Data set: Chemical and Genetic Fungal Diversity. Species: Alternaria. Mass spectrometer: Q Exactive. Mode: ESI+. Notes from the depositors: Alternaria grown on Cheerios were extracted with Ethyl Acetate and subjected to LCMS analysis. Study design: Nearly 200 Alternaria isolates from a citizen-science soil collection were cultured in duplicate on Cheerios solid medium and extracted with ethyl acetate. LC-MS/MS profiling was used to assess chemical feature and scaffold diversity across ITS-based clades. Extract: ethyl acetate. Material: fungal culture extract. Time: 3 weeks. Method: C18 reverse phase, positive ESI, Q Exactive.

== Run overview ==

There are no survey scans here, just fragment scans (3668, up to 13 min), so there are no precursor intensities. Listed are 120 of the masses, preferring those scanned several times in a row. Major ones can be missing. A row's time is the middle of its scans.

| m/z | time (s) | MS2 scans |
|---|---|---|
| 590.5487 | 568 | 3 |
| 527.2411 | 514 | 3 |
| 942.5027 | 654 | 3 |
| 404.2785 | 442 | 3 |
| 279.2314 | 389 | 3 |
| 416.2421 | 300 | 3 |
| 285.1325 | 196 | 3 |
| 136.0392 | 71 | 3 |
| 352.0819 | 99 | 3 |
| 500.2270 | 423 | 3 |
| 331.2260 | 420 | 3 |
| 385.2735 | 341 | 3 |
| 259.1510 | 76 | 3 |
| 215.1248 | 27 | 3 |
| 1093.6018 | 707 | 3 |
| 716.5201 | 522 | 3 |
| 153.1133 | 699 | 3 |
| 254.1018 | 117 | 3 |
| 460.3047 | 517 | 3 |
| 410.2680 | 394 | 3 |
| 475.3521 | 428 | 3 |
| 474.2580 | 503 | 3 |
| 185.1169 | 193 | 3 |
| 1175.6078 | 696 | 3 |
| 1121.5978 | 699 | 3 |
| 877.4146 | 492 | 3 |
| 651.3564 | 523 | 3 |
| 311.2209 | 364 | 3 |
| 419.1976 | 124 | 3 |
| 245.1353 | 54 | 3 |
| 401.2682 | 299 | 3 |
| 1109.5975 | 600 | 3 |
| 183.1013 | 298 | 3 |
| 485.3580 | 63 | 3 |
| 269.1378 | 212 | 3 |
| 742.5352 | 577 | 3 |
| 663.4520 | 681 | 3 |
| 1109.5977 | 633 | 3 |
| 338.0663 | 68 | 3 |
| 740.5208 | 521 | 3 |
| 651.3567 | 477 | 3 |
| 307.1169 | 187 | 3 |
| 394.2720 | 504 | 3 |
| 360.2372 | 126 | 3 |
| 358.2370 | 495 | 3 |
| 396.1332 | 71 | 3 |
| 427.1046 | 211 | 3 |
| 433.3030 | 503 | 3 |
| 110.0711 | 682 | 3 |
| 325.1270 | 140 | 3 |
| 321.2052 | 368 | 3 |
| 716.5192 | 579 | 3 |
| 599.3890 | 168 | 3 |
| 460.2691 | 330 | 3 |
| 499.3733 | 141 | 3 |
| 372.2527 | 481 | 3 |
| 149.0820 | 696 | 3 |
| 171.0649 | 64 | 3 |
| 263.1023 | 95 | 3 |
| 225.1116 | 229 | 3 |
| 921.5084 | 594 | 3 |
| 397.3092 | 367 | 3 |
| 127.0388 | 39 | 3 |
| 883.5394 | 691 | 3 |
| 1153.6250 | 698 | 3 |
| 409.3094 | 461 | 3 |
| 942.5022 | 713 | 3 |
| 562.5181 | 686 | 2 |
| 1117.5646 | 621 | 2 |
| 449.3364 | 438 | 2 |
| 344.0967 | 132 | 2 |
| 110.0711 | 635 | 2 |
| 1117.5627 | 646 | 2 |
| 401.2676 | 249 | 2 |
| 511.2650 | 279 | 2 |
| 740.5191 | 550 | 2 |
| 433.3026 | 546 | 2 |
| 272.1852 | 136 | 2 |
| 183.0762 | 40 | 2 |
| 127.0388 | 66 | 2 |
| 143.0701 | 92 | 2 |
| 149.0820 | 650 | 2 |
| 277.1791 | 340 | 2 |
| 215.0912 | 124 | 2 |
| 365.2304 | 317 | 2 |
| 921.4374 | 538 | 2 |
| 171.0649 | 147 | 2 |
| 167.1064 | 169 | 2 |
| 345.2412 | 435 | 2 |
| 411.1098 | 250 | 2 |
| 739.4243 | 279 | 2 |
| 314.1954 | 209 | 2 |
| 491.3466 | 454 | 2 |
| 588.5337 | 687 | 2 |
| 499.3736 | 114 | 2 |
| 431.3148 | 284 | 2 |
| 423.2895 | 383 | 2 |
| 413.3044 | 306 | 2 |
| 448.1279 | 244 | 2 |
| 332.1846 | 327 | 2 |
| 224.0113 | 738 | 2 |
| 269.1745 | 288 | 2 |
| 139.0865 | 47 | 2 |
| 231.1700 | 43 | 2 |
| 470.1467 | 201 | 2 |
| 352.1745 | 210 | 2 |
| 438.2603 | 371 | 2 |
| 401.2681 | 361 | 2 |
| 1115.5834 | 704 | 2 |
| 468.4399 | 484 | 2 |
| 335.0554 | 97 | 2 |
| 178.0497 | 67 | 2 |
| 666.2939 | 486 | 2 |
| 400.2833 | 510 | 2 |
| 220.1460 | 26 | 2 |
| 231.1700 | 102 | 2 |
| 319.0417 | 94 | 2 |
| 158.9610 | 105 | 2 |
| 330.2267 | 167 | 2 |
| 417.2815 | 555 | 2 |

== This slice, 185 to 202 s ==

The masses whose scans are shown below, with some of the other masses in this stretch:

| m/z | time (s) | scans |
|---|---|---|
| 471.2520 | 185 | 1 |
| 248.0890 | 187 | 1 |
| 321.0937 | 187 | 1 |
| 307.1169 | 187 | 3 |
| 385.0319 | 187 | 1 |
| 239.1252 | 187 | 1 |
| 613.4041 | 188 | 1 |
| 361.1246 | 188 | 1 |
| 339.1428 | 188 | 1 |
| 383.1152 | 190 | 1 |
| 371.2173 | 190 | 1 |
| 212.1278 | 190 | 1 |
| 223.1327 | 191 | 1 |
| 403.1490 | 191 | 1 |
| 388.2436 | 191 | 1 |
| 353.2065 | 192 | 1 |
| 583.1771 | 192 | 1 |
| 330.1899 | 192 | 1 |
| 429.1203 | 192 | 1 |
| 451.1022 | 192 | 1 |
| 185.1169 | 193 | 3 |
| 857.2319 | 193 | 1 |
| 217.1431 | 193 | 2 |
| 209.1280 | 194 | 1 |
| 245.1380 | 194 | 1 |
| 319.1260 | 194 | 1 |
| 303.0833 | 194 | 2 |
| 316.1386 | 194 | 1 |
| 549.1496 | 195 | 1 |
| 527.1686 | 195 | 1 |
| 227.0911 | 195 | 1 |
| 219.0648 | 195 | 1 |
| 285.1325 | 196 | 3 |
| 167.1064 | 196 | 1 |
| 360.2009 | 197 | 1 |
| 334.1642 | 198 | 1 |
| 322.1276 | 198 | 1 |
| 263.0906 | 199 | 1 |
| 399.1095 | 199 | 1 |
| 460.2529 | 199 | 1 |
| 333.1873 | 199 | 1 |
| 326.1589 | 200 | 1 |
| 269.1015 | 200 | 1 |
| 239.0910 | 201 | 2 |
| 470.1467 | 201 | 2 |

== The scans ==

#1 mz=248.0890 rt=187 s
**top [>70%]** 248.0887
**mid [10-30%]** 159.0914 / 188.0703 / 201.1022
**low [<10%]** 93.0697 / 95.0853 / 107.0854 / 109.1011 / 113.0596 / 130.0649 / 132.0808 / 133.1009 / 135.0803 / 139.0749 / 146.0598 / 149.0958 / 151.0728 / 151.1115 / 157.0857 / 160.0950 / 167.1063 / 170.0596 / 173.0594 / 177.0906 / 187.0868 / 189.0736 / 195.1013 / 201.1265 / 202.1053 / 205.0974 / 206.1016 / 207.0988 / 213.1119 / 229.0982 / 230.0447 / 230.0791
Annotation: Tentative composition C11H15NNaO4+.

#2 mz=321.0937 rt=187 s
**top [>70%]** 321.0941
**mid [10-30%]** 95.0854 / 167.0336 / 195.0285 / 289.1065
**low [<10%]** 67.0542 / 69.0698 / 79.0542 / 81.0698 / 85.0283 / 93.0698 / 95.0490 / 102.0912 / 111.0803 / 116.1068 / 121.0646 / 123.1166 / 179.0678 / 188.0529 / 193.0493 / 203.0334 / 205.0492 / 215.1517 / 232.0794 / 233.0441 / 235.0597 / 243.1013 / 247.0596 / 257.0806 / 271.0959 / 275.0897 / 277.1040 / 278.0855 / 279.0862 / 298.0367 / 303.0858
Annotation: Tentative composition C14H18NaO7+. This scan alone may not settle the call.
Peak assignments: m/z 67.0542 C5H7+; m/z 69.0698 C5H9+; m/z 79.0542 C6H7+; m/z 81.0698 C6H9+; m/z 85.0283 C4H5O2+; m/z 93.0698 C7H9+; m/z 95.0490 C6H7O+; m/z 95.0854 C7H11+; m/z 111.0803 C7H11O+; m/z 121.0646 C8H9O+; m/z 123.1166 C9H15+; m/z 167.0336 C8H7O4+; m/z 179.0678 C8H12NaO3+; m/z 193.0493 C10H9O4+; m/z 195.0285 C9H7O5+; m/z 203.0334 C11H7O4+; m/z 205.0492 C11H9O4+; m/z 233.0441 C12H9O5+; m/z 235.0597 C12H11O5+; m/z 247.0596 C13H11O5+; m/z 277.1040 C13H18NaO5+ (loss of CO2); m/z 321.0941 precursor

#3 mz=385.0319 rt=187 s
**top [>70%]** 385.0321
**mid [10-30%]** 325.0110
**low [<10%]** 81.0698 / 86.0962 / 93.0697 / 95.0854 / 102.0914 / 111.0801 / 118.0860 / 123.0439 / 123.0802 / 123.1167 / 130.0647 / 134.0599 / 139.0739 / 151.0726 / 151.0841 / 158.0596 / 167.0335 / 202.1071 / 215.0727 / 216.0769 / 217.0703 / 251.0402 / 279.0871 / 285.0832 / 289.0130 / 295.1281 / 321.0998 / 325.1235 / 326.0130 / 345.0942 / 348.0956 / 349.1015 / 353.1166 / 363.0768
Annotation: Tentative composition C14H16Cl2N2NaO5+. Another ion of the same compound would help confirm this.
Peak assignments: m/z 81.0698 C6H9+; m/z 86.0962 C5H12N+; m/z 93.0697 C7H9+; m/z 95.0854 C7H11+; m/z 102.0914 C5H12NO+; m/z 118.0860 C5H12NO2+; m/z 123.0439 C7H7O2+; m/z 123.0802 C8H11O+; m/z 123.1167 C9H15+; m/z 130.0647 C9H8N+; m/z 134.0599 C8H8NO+; m/z 151.0726 C7H12NaO2+; m/z 151.0841 C6H12N2NaO+; m/z 158.0596 C10H8NO+; m/z 202.1071 C9H16NO4+; m/z 251.0402 C6H13ClN2NaO5+; m/z 285.0832 C13H14N2NaO4+ (loss of CH2Cl2O); m/z 289.0130 C11H11Cl2N2O3+ (loss of C3H5NaO2); m/z 325.0110 C12H12Cl2N2NaO3+ (loss of C2H4O2); m/z 385.0321 precursor

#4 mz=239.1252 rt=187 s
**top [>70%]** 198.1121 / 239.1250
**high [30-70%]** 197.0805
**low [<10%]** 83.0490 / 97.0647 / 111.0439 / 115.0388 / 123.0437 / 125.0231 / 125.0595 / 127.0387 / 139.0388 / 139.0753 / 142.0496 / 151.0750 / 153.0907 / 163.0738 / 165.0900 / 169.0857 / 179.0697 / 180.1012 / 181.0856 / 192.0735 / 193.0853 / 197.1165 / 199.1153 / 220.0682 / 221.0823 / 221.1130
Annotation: Ion formula C11H20NaO4+; adduct and structure open. Another ion of the same compound would help confirm this. Much of the strong signal is not assigned to this ion.

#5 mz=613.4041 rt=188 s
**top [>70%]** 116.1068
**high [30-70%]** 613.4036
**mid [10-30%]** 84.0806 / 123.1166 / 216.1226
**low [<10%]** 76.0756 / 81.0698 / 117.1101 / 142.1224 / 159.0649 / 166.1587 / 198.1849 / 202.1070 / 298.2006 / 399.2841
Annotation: Tentative composition C32H57N2O9+.
Peak assignments: m/z 81.0698 C6H9+; m/z 84.0806 C5H10N+; m/z 116.1068 C6H14NO+; m/z 123.1166 C9H15+; m/z 142.1224 C8H16NO+; m/z 216.1226 C10H18NO4+; m/z 298.2006 C16H28NO4+; m/z 613.4036 precursor

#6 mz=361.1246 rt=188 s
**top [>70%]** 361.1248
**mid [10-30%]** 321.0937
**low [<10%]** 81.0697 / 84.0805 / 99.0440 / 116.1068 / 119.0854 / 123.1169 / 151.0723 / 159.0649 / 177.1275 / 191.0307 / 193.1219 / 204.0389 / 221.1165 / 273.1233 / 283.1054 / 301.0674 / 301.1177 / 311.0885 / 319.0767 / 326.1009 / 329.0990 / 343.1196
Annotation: Tentative composition C17H22NaO7+.
Peak assignments: m/z 81.0697 C6H9+; m/z 99.0440 C5H7O2+; m/z 119.0854 C9H11+; m/z 123.1169 C9H15+; m/z 151.0723 C7H12NaO2+; m/z 159.0649 C7H11O4+; m/z 177.1275 C12H17O+; m/z 191.0307 C8H8NaO4+; m/z 193.1219 C12H17O2+; m/z 221.1165 C13H17O3+; m/z 301.0674 C14H14NaO6+ (loss of C3H8O); m/z 321.0937 C14H18NaO7+ (loss of C3H4); m/z 329.0990 C16H18NaO6+ (loss of CH4O); m/z 361.1248 precursor

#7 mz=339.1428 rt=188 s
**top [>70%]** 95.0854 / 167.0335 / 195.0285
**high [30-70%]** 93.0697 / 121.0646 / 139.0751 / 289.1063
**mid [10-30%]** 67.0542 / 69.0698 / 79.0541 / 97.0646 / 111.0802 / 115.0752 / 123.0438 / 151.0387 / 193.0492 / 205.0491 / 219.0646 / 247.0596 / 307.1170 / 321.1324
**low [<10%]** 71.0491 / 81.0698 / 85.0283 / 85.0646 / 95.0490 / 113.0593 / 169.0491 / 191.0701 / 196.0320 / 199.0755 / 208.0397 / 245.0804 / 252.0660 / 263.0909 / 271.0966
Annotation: Likely formula C17H22O7 ([M+H]+, ion C17H23O7+).
Peak assignments: m/z 67.0542 C5H7+; m/z 69.0698 C5H9+; m/z 71.0491 C4H7O+; m/z 79.0541 C6H7+; m/z 81.0698 C6H9+; m/z 85.0283 C4H5O2+; m/z 85.0646 C5H9O+; m/z 93.0697 C7H9+; m/z 95.0490 C6H7O+; m/z 95.0854 C7H11+; m/z 97.0646 C6H9O+; m/z 111.0802 C7H11O+; m/z 113.0593 C6H9O2+; m/z 115.0752 C6H11O2+; m/z 121.0646 C8H9O+; m/z 123.0438 C7H7O2+; m/z 139.0751 C8H11O2+; m/z 151.0387 C8H7O3+; m/z 167.0335 C8H7O4+; m/z 169.0491 C8H9O4+; m/z 191.0701 C11H11O3+; m/z 193.0492 C10H9O4+; m/z 195.0285 C9H7O5+; m/z 205.0491 C11H9O4+; m/z 219.0646 C12H11O4+; m/z 245.0804 C14H13O4+; m/z 263.0909 C14H15O5+ (loss of C3H8O2); m/z 271.0966 C16H15O4+; m/z 289.1063 C16H17O5+; m/z 307.1170 C16H19O6+ (loss of CH4O); m/z 321.1324 C17H21O6+ (loss of H2O)

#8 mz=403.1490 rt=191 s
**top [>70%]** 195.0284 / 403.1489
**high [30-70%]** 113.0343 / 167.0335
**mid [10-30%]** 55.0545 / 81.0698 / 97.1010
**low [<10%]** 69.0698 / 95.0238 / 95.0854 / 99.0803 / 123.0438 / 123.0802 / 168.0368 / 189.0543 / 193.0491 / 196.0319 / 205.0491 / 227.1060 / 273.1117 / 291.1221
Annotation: Likely formula C20H22N2O7 ([M+H]+, ion C20H23N2O7+).
Peak assignments: m/z 55.0545 C4H7+; m/z 81.0698 C6H9+; m/z 95.0238 C4H3N2O+; m/z 95.0854 C7H11+; m/z 97.1010 C7H13+; m/z 99.0803 C6H11O+; m/z 113.0343 C4H5N2O2+; m/z 123.0802 C8H11O+; m/z 167.0335 C8H7O4+; m/z 193.0491 C10H9O4+; m/z 195.0284 C9H7O5+; m/z 273.1117 C16H17O4+; m/z 291.1221 C16H19O5+; m/z 403.1489 precursor

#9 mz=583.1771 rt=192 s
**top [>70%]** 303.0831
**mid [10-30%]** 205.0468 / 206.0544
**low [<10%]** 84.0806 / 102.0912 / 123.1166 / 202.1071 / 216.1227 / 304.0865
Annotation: Ion formula C28H32NaO12+; adduct and structure open.
Peak assignments: m/z 205.0468 C9H10NaO4+; m/z 206.0544 C9H11NaO4+•; m/z 303.0831 C14H16NaO6+

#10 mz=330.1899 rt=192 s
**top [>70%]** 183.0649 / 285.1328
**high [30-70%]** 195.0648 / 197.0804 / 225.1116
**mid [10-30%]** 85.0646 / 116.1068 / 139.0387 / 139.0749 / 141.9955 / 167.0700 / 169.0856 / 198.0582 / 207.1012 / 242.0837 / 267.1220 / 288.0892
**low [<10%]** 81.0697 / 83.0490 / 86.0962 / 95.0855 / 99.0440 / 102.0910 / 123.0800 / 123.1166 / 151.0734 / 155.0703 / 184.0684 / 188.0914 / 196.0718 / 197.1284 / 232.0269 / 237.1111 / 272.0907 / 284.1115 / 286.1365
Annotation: Ion formula C16H28NO6+; adduct and structure open.
Peak assignments: m/z 81.0697 C6H9+; m/z 83.0490 C5H7O+; m/z 85.0646 C5H9O+; m/z 95.0855 C7H11+; m/z 99.0440 C5H7O2+; m/z 123.0800 C8H11O+; m/z 123.1166 C9H15+; m/z 139.0387 C7H7O3+; m/z 139.0749 C8H11O2+; m/z 155.0703 C8H11O3+; m/z 167.0700 C9H11O3+; m/z 169.0856 C9H13O3+; m/z 183.0649 C9H11O4+; m/z 188.0914 C8H14NO4+; m/z 197.0804 C10H13O4+; m/z 225.1116 C12H17O4+; m/z 237.1111 C13H17O4+; m/z 267.1220 C14H19O5+; m/z 285.1328 C14H21O6+ (loss of C2H7N)

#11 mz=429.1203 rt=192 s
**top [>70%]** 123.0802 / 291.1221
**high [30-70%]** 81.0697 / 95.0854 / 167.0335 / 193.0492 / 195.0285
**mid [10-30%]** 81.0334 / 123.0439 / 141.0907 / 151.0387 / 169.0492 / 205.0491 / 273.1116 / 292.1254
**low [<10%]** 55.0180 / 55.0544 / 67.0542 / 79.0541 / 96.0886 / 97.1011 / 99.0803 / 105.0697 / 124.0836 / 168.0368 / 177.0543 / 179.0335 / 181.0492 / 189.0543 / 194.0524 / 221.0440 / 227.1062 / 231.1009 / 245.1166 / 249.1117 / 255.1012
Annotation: Likely formula C19H24O9S ([M+H]+, ion C19H25O9S+). Likely class: Macrolides and analogues.
Peak assignments: m/z 55.0544 C4H7+; m/z 67.0542 C5H7+; m/z 79.0541 C6H7+; m/z 81.0334 C5H5O+; m/z 81.0697 C6H9+; m/z 95.0854 C7H11+; m/z 99.0803 C6H11O+; m/z 105.0697 C8H9+; m/z 123.0439 C7H7O2+; m/z 123.0802 C8H11O+; m/z 141.0907 C8H13O2+; m/z 151.0387 C8H7O3+; m/z 167.0335 C8H7O4+; m/z 169.0492 C8H9O4+; m/z 177.0543 C10H9O3+; m/z 181.0492 C9H9O4+; m/z 189.0543 C11H9O3+; m/z 193.0492 C10H9O4+; m/z 195.0285 C9H7O5+; m/z 205.0491 C11H9O4+; m/z 221.0440 C11H9O5+; m/z 227.1062 C15H15O2+; m/z 245.1166 C15H17O3+; m/z 273.1116 C16H17O4+; m/z 291.1221 C16H19O5+

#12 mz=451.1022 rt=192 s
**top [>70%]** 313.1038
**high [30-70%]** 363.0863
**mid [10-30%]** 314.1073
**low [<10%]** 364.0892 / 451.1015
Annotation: Comes out with scan 11, and the two masses fit one molecule, C19H24O9S, as [M+H]+ there and [M+Na]+ here. So this ion is probably C19H24NaO9S+.
Peak assignments: m/z 313.1038 C16H18NaO5+; m/z 363.0863 C16H20NaO6S+ (loss of C3H4O3); m/z 451.1015 precursor

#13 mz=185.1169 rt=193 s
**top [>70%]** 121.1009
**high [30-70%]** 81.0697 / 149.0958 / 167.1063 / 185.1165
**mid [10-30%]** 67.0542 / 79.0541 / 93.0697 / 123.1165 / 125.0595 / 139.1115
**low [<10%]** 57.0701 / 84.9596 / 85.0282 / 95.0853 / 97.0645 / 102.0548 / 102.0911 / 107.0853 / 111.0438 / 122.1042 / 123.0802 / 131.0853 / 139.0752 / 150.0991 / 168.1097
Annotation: Likely formula C10H16O3 ([M+H]+, ion C10H17O3+).
Peak assignments: m/z 57.0701 C4H9+; m/z 67.0542 C5H7+; m/z 79.0541 C6H7+; m/z 81.0697 C6H9+; m/z 93.0697 C7H9+ (loss of C3H8O3); m/z 95.0853 C7H11+ (loss of C3H6O3); m/z 111.0438 C6H7O2+ (loss of C4H10O); m/z 121.1009 C9H13+ (loss of CH2O2 + H2O); m/z 123.1165 C9H15+ (loss of CH2O3); m/z 125.0595 C7H9O2+ (loss of C3H8O); m/z 131.0853 C10H11+ (loss of 3 H2O); m/z 139.0752 C8H11O2+ (loss of C2H6O); m/z 139.1115 C9H15O+ (loss of CH2O2); m/z 149.0958 C10H13O+ (loss of 2 H2O); m/z 167.1063 C10H15O2+ (loss of H2O); m/z 185.1165 precursor

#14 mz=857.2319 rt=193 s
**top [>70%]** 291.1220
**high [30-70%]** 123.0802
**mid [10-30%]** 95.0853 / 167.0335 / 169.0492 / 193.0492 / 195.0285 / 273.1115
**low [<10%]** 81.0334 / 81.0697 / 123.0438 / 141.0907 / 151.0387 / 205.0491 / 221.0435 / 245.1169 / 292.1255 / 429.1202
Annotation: Appears at about the same time as scan 11, and the two masses fit one molecule, C19H24O9S, as [M+H]+ there and [2M+H]+ here. From this scan alone: Small ions: 169.0492 C8H9O4+, 141.0907 C8H13O2+, 123.0802 C8H11O+, 123.0438 C7H7O2+, 95.0853 C7H11+, 81.0697 C6H9+. No confident formula. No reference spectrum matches.

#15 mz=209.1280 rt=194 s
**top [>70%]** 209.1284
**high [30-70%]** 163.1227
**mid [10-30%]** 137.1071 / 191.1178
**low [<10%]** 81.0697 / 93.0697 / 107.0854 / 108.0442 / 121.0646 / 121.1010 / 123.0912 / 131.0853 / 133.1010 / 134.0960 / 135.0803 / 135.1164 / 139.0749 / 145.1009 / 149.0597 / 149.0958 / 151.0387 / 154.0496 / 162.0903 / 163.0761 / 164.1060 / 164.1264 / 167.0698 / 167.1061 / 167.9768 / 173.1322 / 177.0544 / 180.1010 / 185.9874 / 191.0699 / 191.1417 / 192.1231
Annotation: Ion formula C11H17N2O2+; adduct and structure open.
Peak assignments: m/z 93.0697 C7H9+; m/z 107.0854 C8H11+; m/z 121.1010 C9H13+ (loss of C2H4N2O2); m/z 131.0853 C10H11+ (loss of CH6N2O2); m/z 134.0960 C9H12N+ (loss of C2H5NO2); m/z 137.1071 C8H13N2+ (loss of C3H4O2); m/z 149.0958 C10H13O+ (loss of CH4N2O); m/z 163.1227 C10H15N2+ (loss of CH2O2); m/z 167.1061 C10H15O2+ (loss of CH2N2); m/z 191.1178 C11H15N2O+ (loss of H2O); m/z 209.1284 precursor

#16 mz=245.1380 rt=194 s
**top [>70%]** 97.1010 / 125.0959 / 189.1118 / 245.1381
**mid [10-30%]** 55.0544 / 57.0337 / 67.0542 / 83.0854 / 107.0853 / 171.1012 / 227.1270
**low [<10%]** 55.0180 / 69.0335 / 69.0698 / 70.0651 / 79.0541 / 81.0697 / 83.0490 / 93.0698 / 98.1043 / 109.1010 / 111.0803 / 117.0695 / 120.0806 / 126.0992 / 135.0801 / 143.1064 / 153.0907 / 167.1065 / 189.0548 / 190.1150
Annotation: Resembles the [M+H]+ spectrum of Diethyl 2-methyl-3-oxosuccinate (CCOC(=O)C(=O)C(C)C(=O)OCC, m/z 203.0914); the precursor differs by +C3H6. 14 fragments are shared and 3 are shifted. Ion C12H21O5+, neutral C12H20O5. The scaffold is a hypothesis.
Peak assignments: m/z 55.0544 C4H7+; m/z 57.0337 C3H5O+; m/z 67.0542 C5H7+; m/z 69.0335 C4H5O+; m/z 69.0698 C5H9+; m/z 79.0541 C6H7+; m/z 81.0697 C6H9+; m/z 83.0854 C6H11+; m/z 93.0698 C7H9+; m/z 97.1010 C7H13+; m/z 107.0853 C8H11+; m/z 109.1010 C8H13+; m/z 111.0803 C7H11O+; m/z 125.0959 C8H13O+; m/z 135.0801 C9H11O+; m/z 153.0907 C9H13O2+ (loss of C3H8O3); m/z 171.1012 C9H15O3+ (loss of C3H6O2); m/z 189.1118 C9H17O4+ (loss of C3H4O); m/z 245.1381 precursor

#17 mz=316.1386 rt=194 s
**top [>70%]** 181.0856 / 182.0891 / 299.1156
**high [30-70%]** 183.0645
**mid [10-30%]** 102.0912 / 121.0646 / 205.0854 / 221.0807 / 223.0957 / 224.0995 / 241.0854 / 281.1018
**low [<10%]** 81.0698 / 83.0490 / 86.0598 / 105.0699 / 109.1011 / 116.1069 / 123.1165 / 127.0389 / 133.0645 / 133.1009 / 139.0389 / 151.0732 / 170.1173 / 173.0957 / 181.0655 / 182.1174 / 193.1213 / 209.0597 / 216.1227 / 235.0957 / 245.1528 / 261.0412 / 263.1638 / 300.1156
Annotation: Ion formula C14H22NO7+; adduct and structure open.
Peak assignments: m/z 81.0698 C6H9+; m/z 83.0490 C5H7O+; m/z 105.0699 C8H9+; m/z 109.1011 C8H13+; m/z 121.0646 C8H9O+; m/z 123.1165 C9H15+; m/z 127.0389 C6H7O3+; m/z 133.0645 C9H9O+; m/z 133.1009 C10H13+; m/z 139.0389 C7H7O3+; m/z 170.1173 C9H16NO2+; m/z 173.0957 C12H13O+; m/z 181.0856 C10H13O3+; m/z 182.1174 C10H16NO2+; m/z 183.0645 C9H11O4+; m/z 193.1213 C12H17O2+; m/z 205.0854 C12H13O3+; m/z 216.1227 C10H18NO4+; m/z 221.0807 C12H13O4+; m/z 223.0957 C12H15O4+ (loss of C2H7NO3); m/z 235.0957 C13H15O4+; m/z 281.1018 C14H17O6+ (loss of H2O + NH3)

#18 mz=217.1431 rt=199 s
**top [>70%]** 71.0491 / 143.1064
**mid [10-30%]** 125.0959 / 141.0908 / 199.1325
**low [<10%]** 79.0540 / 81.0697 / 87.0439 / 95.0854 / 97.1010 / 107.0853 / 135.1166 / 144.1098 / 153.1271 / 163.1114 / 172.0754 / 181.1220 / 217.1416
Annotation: Likely formula C11H20O4 ([M+H]+, ion C11H21O4+).
Peak assignments: m/z 71.0491 C4H7O+; m/z 81.0697 C6H9+; m/z 87.0439 C4H7O2+; m/z 95.0854 C7H11+; m/z 107.0853 C8H11+; m/z 125.0959 C8H13O+ (loss of C3H8O3); m/z 141.0908 C8H13O2+ (loss of C3H8O2); m/z 143.1064 C8H15O2+ (loss of C3H6O2); m/z 153.1271 C10H17O+ (loss of CH2O2 + H2O); m/z 181.1220 C11H17O2+ (loss of 2 H2O); m/z 199.1325 C11H19O3+ (loss of H2O); m/z 217.1416 precursor

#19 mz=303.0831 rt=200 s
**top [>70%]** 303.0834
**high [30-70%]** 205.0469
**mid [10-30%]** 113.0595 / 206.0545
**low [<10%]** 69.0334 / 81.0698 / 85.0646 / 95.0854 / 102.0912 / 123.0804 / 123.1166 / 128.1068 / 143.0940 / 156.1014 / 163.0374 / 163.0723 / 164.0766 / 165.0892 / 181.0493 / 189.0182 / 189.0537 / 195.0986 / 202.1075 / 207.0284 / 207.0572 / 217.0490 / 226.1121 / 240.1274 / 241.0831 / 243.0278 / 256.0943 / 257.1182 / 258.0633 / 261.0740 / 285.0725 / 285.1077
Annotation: Likely formula C14H16O6 ([M+Na]+, ion C14H16NaO6+).
Peak assignments: m/z 81.0698 C6H9+; m/z 95.0854 C7H11+; m/z 113.0595 C6H9O2+; m/z 163.0723 C8H12NaO2+; m/z 205.0469 C9H10NaO4+ (loss of C5H6O2); m/z 206.0545 C9H11NaO4+•; m/z 207.0284 C10H7O5+ (loss of C4H9NaO); m/z 303.0834 precursor
Possible structures for C14H16O6 [M+Na]+ (probability): COc1cc(C(C)(O)C2OC(=O)C=C2C)oc(=O)c1C (in silico): 0.14; COC1=CC(=O)OC2(C)C1C1C(OC)=CC(=O)OC12C: 0.04; not listed: 0.82

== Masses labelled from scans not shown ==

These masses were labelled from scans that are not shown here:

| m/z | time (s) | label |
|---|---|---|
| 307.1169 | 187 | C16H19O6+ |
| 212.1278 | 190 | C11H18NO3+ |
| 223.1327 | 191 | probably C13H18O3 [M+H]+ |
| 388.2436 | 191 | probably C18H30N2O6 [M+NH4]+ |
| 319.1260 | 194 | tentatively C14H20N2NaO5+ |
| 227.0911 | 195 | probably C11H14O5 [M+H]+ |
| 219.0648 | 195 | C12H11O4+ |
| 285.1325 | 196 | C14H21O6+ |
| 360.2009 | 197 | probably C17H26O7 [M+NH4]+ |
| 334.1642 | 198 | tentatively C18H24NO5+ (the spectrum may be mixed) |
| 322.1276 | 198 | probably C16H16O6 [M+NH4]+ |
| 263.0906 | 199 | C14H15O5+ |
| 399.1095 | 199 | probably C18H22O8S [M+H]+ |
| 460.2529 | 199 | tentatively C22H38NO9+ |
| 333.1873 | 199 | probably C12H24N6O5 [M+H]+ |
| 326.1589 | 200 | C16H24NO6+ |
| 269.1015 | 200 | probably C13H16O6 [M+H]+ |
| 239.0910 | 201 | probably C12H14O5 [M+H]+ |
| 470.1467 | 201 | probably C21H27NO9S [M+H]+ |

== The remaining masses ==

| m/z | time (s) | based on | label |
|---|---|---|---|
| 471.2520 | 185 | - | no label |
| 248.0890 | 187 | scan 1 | tentatively C11H15NNaO4+ |
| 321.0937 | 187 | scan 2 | tentatively C14H18NaO7+ |
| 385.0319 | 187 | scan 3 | tentatively C14H16Cl2N2NaO5+ |
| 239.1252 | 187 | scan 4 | probably C11H20NaO4+ (the spectrum may be mixed) |
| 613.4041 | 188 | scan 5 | tentatively C32H57N2O9+ |
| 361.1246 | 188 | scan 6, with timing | probably [M+Na]+ of the molecule that gives 339.1428 (C17H22O7) |
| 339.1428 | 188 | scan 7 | probably C17H22O7 [M+H]+ |
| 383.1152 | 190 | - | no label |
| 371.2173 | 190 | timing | probably [M+H]+ of the molecule that gives 388.2436 (C18H30N2O6) |
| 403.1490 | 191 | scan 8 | probably C20H22N2O7 [M+H]+ |
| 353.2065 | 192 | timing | probably [M+H-H2O]+ of the molecule that gives 388.2436 (C18H30N2O6) |
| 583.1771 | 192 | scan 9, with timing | probably [2M+Na]+ of the molecule that gives 303.0833 (C14H16O6) |
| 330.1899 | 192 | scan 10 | C16H28NO6+ |
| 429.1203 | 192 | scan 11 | probably C19H24O9S [M+H]+ |
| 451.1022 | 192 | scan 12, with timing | probably [M+Na]+ of the molecule that gives 429.1203 (C19H24O9S) |
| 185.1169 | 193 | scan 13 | probably C10H16O3 [M+H]+ |
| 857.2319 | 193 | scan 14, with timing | probably [2M+H]+ of the molecule that gives 429.1203 (C19H24O9S) |
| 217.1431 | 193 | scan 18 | probably C11H20O4 [M+H]+ |
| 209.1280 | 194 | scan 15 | C11H17N2O2+ |
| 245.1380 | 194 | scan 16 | probably C12H20O5 [M+H]+ |
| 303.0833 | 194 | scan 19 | probably C14H16O6 [M+Na]+ |
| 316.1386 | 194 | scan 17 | C14H22NO7+ |
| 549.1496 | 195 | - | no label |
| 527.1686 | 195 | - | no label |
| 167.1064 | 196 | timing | probably [M+H-H2O]+ of the molecule that gives 185.1169 (C10H16O3) |

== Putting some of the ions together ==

- At 188 s, 2 masses probably come from one molecule, C17H22O7: 339.1428 [M+H]+ and 361.1246 [M+Na]+.
- At 191 s, 3 masses probably come from one molecule, C18H30N2O6: 388.2436 [M+NH4]+, 371.2173 [M+H]+ and 353.2065 [M+H-H2O]+.
- At 192 s, 3 masses probably come from one molecule, C19H24O9S: 429.1203 [M+H]+, 451.1022 [M+Na]+ and 857.2319 [2M+H]+.
- At 193 s, 2 masses probably come from one molecule, C10H16O3: 185.1169 [M+H]+ and 167.1064 [M+H-H2O]+.
- At 194 s, 2 masses probably come from one molecule, C14H16O6: 303.0833 [M+Na]+ and 583.1771 [2M+Na]+.